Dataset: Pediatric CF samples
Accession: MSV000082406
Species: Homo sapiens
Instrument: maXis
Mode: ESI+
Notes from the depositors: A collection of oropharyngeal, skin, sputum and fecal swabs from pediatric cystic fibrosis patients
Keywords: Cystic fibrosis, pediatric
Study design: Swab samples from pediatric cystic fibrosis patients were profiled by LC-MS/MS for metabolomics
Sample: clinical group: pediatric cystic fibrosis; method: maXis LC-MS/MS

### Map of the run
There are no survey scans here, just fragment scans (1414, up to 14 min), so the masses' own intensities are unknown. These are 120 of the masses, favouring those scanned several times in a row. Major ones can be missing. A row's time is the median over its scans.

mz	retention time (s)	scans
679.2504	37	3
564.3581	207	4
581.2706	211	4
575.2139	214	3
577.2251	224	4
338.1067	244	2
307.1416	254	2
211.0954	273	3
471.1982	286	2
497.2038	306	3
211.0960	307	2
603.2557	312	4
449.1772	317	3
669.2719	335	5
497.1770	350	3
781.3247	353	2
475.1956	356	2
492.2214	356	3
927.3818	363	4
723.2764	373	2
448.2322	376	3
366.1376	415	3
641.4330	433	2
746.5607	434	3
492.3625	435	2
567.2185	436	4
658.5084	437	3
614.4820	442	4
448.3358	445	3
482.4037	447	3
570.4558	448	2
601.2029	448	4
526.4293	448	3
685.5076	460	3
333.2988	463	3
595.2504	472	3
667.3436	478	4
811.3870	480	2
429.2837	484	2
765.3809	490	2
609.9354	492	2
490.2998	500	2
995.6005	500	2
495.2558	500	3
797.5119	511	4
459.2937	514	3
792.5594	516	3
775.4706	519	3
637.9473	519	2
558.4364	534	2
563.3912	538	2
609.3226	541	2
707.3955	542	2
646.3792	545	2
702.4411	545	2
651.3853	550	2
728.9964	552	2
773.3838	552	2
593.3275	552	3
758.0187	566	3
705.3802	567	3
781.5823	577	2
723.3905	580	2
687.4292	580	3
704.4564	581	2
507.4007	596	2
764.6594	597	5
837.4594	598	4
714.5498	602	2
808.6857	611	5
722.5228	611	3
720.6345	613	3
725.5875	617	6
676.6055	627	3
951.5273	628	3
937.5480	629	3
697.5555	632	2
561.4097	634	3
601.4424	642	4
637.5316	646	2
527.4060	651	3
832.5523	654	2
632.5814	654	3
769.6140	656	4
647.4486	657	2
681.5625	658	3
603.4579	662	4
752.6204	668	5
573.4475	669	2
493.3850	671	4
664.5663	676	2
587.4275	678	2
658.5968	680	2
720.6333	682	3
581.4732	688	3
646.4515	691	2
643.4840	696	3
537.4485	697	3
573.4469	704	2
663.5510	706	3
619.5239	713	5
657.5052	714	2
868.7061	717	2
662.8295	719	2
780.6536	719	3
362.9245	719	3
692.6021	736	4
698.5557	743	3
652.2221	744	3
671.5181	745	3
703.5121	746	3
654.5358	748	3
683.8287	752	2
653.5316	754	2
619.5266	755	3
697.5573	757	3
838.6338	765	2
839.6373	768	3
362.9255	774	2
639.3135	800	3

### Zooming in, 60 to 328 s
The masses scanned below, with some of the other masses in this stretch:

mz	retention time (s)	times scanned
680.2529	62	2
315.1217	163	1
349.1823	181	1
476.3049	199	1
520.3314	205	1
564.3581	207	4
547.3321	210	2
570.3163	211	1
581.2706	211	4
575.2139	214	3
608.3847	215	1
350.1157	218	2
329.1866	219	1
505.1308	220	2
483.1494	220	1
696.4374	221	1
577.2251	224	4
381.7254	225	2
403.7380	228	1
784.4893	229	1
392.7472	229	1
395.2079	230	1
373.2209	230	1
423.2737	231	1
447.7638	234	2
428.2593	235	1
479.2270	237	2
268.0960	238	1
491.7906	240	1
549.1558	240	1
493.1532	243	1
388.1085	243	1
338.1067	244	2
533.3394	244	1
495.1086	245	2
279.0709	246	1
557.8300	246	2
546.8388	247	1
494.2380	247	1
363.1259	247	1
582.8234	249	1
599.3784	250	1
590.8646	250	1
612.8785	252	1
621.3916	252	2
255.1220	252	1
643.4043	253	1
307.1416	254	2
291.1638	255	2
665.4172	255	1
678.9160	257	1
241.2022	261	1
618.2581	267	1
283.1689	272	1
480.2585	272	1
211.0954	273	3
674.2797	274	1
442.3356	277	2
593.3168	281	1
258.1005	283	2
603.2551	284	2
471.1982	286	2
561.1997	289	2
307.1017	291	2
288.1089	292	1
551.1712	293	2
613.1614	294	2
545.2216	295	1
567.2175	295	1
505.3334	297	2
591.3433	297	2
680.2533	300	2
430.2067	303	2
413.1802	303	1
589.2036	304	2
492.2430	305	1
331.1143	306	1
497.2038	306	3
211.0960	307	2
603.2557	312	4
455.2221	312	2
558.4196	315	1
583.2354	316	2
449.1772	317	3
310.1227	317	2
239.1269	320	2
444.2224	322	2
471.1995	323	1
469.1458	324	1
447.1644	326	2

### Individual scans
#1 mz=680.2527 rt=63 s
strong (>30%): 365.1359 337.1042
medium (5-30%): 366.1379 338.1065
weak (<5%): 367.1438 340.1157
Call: Tentative formulas, best first: C30H43NNaO15+, score 0.16. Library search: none.

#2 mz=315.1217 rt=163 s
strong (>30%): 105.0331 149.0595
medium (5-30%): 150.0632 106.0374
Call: [M+H]+ of C18H18O5; probably Diethylene glycol dibenzoate, O=C(OCCOCCOC(=O)c1ccccc1)c1ccccc1 or a near isomer.
Structure candidates for C18H18O5 [M+H]+, most likely first: 0.48 Diethylene glycol dibenzoate, O=C(OCCOCCOC(=O)c1ccccc1)c1ccccc1; 0.52 something else
Peak assignments: 149.0595 C9H9O2+; 105.0331 C7H5O+

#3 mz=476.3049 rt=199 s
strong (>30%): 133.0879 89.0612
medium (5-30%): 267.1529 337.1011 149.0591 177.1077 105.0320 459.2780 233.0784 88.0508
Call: Tentative composition C20H46NO11+.

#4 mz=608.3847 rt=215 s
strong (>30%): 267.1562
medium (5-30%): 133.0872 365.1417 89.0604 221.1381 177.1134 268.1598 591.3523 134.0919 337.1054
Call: Tentative composition C26H58NO14+. This scan alone may not settle the call. Some main peaks are unassigned, so the spectrum may be mixed.

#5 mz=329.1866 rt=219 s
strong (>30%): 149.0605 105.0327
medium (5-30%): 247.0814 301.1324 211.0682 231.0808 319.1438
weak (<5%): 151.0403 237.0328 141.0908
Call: Tentative composition C19H25N2O3+. This scan alone may not settle the call.

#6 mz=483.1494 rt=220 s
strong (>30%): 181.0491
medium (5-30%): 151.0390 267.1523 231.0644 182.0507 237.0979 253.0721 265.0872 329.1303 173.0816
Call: Tentative composition C22H27O12+. This ion alone may not settle the call.
Peak assignments: 231.0644 C13H11O4+; 181.0491 C9H9O4+; 151.0390 C8H7O3+

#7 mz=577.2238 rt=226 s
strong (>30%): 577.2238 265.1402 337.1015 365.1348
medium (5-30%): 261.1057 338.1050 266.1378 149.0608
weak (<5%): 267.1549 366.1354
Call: Tentative composition C27H38NaO12+. This ion alone may not settle the call.
Peak assignments: 577.2238 C27H38NaO12+ (precursor); 365.1348 C20H22NaO5+; 267.1549 C13H24NaO4+; 265.1402 C13H22NaO4+

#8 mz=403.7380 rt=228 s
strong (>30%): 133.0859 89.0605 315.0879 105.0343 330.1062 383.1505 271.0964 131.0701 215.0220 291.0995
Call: Small ions: 133.0859 C6H13O3+, 131.0701 C6H11O3+. Commonly read as 133.0859 (polyethylene glycol unit), though other structures fit. No formula scored well. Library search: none.

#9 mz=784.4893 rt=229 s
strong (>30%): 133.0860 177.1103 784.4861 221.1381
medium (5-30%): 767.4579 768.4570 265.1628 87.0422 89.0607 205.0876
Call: Tentative composition C34H74NO18+. Likely class: Organooxygen compounds.
Peak assignments: 784.4861 C34H74NO18+ (precursor); 768.4570 C33H70NO18+ (CH4 lost); 767.4579 C34H71O18+ (NH3 lost); 265.1628 C12H25O6+; 221.1381 C10H21O5+; 205.0876 C15H11N+•; 133.0860 C6H13O3+

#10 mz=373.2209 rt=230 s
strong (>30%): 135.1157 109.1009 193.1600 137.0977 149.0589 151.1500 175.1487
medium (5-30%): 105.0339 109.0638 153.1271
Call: C19H33O7+; most likely C19H32O7 as [M+H]+. No structure assigned.

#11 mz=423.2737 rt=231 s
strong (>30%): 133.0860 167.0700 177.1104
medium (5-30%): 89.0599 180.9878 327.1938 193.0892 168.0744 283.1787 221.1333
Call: Tentative composition C24H39O6+.
Peak assignments: 327.1938 C21H27O3+; 167.0700 C9H11O3+

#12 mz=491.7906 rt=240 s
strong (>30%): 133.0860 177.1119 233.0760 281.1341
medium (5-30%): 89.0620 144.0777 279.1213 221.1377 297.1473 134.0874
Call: Small ions: 133.0860 C6H13O3+. Commonly read as 133.0860 (polyethylene glycol unit), though other structures fit. No formula scored well. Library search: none.

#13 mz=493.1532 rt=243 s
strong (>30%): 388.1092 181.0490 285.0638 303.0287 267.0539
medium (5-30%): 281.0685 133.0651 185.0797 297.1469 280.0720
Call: No formula scored well. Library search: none.

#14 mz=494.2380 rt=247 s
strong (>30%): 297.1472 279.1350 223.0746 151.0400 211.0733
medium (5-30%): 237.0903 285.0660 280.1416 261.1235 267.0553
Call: Tentative composition C25H36NO9+. This scan alone may not settle the call.

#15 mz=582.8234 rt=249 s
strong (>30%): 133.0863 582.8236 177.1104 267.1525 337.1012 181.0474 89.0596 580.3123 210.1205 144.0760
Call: Small ions: 144.0760 C5H10N3O2+, 133.0863 C6H13O3+, 89.0596 C4H9O2+. Commonly read as 133.0863 (polyethylene glycol unit), 89.0596 (polyethylene glycol unit), though other structures fit. No formula scored well. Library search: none.

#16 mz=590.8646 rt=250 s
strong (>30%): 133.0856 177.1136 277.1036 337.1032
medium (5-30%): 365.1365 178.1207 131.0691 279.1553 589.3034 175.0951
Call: Small ions: 133.0856 C6H13O3+. Commonly read as 133.0856 (polyethylene glycol unit), though other structures fit. No formula scored well. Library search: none.

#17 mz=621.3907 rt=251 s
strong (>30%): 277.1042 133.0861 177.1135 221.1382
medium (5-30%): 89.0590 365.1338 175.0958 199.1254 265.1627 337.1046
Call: Small ions: 133.0861 C6H13O3+, 89.0590 C4H9O2+. Commonly read as 133.0861 (polyethylene glycol unit), 89.0590 (polyethylene glycol unit), though other structures fit. No formula scored well. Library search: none.

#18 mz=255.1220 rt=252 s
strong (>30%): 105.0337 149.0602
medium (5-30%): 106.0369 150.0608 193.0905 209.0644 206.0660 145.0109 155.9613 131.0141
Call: Tentatively 2-[2-(2-hydroxyethoxy)ethoxy]ethyl benzoate, O=C(OCCOCCOCCO)c1ccccc1 (C13H18O5, [M+H]+). This scan alone may not settle the call.
Structure candidates for C13H18O5 [M+H]+, most likely first: 0.63 2-[2-(2-hydroxyethoxy)ethoxy]ethyl benzoate, O=C(OCCOCCOCCO)c1ccccc1; 0.37 something else
Peak assignments: 149.0602 C9H9O2+; 105.0337 C7H5O+

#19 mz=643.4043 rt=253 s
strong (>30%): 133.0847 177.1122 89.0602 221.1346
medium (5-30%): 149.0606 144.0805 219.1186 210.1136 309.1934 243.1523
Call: Tentative composition C34H59O11+. This scan alone may not settle the call.

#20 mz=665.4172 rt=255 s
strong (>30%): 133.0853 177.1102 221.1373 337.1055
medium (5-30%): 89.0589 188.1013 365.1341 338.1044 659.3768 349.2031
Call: Small ions: 89.0589 C4H9O2+. Commonly read as 89.0589 (polyethylene glycol unit), though other structures fit. No formula scored well. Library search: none.

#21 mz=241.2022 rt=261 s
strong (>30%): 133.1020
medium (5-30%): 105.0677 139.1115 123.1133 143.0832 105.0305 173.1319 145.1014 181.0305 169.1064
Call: No formula scored well. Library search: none.

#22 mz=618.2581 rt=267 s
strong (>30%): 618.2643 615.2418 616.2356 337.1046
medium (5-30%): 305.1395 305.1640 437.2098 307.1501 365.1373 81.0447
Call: Tentative composition C30H42NaO12+. What was isolated is the M+1 isotope of that ion.

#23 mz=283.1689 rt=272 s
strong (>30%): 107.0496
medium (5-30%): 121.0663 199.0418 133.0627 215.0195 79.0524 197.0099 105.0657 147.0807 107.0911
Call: C19H23O2+; most likely C19H22O2 as [M+H]+. No structure assigned.
Peak assignments: 147.0807 C10H11O+; 107.0496 C7H7O+

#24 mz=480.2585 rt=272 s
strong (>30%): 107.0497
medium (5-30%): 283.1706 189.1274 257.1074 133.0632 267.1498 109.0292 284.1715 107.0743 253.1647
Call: Tentatively OCC1OC(OC(CCCCc2ccc(O)cc2)CCc2ccc(O)cc2)C(O)C(O)C1O or a related isomer (C25H34O8, [M+NH4]+).
Structure candidates for C25H34O8 [M+NH4]+, most likely first: 0.21 OCC1OC(OC(CCCCc2ccc(O)cc2)CCc2ccc(O)cc2)C(O)C(O)C1O; 0.05 OCC1OC(Oc2ccc(CCCCC(O)CCc3ccc(O)cc3)cc2)C(O)C(O)C1O; 0.74 something else
Peak assignments: 253.1647 C11H25O6+; 189.1274 C13H17O+; 107.0497 C7H7O+

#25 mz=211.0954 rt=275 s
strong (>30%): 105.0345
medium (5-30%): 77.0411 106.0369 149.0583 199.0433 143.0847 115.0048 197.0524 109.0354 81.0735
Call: The ion is C11H15O4+. This scan alone may not settle the call.

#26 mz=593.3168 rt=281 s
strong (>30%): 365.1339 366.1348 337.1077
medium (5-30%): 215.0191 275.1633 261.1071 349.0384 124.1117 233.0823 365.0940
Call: Small ions: 124.1117 C8H14N+. No formula scored well. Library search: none.

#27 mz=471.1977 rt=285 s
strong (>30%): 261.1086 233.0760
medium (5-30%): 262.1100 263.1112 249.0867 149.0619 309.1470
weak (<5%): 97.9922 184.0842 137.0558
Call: Tentative composition C24H32NaO8+. This scan alone may not settle the call.
Peak assignments: 309.1470 C20H21O3+; 261.1086 C13H18NaO4+; 249.0867 C15H14NaO2+

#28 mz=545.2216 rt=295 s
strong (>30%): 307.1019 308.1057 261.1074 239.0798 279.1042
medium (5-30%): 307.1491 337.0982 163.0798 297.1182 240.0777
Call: No formula scored well. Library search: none.

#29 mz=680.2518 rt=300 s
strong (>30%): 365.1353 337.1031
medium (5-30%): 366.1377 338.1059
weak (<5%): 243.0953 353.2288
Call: Tentative formulas, best first: C30H43NNaO15+, score 0.30. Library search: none.

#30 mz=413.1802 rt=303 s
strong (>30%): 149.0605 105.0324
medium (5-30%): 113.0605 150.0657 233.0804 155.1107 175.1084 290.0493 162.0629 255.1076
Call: Tentative composition C20H29O9+. This ion alone may not settle the call.

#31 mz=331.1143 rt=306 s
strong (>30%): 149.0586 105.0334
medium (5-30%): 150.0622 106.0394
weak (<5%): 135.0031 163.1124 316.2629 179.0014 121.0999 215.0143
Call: C16H20NaO6+; most likely C16H20O6 as [M+Na]+. No structure assigned.
Structure candidates for C16H20O6 [M+Na]+, most likely first: 0.09 2-[2-(2-prop-2-enoyloxyethoxy)ethoxy]ethyl benzoate, C=CC(=O)OCCOCCOCCOC(=O)c1ccccc1; 0.08 CCOC(=O)CC1(C2(c3ccccc3)OCCO2)OCCO1; 0.83 something else
Peak assignments: 149.0586 C9H9O2+; 105.0334 C7H5O+

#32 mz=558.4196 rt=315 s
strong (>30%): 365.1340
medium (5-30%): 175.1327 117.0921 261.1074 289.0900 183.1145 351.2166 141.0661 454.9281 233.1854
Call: Tentative composition C27H60NO10+. The call may need more than this one scan. Some main peaks are unassigned, so the spectrum may be mixed.

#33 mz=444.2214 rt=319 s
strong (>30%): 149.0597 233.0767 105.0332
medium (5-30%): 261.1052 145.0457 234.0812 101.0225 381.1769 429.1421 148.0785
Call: Tentative composition C21H34NO9+.
Peak assignments: 149.0597 C9H9O2+; 105.0332 C7H5O+; 101.0225 C4H5O3+

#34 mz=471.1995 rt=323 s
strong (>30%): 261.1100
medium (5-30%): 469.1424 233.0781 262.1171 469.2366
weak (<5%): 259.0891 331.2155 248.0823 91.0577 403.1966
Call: Tentative composition C24H32NaO8+. This scan alone may not settle the call.
Peak assignments: 262.1171 C13H19NaO4+•; 233.0781 C11H14NaO4+

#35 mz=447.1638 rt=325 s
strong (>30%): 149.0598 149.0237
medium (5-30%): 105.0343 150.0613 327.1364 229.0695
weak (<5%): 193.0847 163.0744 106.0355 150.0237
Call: The ion is C23H27O9+. This ion alone may not settle the call.
Peak assignments: 229.0695 C10H13O6+; 193.0847 C11H13O3+; 149.0598 C9H9O2+; 149.0237 C8H5O3+

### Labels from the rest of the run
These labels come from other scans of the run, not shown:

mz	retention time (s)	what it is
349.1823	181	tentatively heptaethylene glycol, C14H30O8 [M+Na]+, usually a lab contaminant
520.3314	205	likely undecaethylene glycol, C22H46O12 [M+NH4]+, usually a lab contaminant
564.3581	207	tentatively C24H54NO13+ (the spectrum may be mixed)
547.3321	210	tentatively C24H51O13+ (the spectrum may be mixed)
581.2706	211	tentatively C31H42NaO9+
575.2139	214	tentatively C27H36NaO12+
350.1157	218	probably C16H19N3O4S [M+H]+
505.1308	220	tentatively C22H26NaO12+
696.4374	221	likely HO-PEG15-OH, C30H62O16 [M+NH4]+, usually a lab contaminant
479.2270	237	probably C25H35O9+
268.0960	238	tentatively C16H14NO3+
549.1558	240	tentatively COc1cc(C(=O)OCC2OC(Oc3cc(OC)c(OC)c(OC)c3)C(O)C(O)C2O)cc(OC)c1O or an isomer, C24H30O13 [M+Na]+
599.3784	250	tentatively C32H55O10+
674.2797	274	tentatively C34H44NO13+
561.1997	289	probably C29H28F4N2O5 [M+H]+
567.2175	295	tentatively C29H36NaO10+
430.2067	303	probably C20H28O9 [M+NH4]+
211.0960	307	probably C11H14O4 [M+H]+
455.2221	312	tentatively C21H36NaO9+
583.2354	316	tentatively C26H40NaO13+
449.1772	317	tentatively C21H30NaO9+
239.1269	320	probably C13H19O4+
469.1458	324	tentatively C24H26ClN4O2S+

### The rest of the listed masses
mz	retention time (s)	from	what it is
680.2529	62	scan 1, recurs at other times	unassigned (perhaps background, or a peak's tail)
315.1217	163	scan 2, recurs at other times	likely Diethylene glycol dibenzoate or an isomer, C18H18O5 [M+H]+, usually a lab contaminant (perhaps background, or a peak's tail)
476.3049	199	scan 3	tentatively C20H46NO11+
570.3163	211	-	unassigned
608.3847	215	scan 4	tentatively C26H58NO14+ (the spectrum may be mixed)
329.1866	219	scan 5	tentatively C19H25N2O3+
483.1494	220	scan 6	tentatively C22H27O12+
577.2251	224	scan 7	tentatively C27H38NaO12+
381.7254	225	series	probably an ethoxylated polymer, one of a series 44.026 Da apart in neutral mass
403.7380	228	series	probably an ethoxylated polymer, one of a series 44.026 Da apart in neutral mass
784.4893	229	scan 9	tentatively C34H74NO18+
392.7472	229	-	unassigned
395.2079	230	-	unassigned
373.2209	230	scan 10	probably C19H32O7 [M+H]+
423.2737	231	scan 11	tentatively C24H39O6+
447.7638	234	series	probably an ethoxylated polymer, one of a series 44.026 Da apart in neutral mass
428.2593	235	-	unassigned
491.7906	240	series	probably an ethoxylated polymer, one of a series 44.026 Da apart in neutral mass
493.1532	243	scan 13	unassigned
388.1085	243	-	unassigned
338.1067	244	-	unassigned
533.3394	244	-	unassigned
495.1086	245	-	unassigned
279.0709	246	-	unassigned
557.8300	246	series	probably an ethoxylated polymer, one of a series 44.026 Da apart in neutral mass
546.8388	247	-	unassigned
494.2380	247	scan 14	tentatively C25H36NO9+
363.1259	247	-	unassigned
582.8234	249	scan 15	unassigned
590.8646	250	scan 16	unassigned
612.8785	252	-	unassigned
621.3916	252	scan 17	unassigned
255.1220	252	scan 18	tentatively 2-[2-(2-hydroxyethoxy)ethoxy]ethyl benzoate, C13H18O5 [M+H]+, usually a lab contaminant
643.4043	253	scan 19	tentatively C34H59O11+
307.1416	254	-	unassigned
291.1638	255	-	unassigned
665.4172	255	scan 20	unassigned
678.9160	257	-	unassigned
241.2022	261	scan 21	unassigned
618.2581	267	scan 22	perhaps an isotope peak of C30H42NaO12+
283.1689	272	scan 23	probably C19H22O2 [M+H]+
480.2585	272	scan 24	tentatively OCC1OC(OC(CCCCc2ccc(O)cc2)CCc2ccc(O)cc2)C(O)C(O)C1O or an isomer, C25H34O8 [M+NH4]+
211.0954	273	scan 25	probably C11H15O4+
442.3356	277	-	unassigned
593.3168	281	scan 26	unassigned
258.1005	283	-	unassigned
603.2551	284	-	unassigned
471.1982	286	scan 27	tentatively C24H32NaO8+
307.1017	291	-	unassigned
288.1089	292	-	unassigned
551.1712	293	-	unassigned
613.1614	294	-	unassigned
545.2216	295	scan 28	unassigned
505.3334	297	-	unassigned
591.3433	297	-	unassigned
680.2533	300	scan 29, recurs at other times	unassigned (perhaps background, or a peak's tail)
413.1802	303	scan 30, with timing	probably [M+H]+ of the molecule that gives 430.2067 (C20H28O9)
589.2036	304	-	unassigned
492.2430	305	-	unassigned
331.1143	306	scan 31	probably C16H20O6 [M+Na]+
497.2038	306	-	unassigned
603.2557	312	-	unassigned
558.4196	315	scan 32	tentatively C27H60NO10+ (the spectrum may be mixed)
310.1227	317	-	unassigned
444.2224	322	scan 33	tentatively C21H34NO9+
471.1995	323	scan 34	tentatively C24H32NaO8+
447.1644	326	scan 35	probably C23H27O9+

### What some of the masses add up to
- At 303 s, 2 masses probably come from one molecule, C20H28O9: 430.2067 [M+NH4]+ and 413.1802 [M+H]+.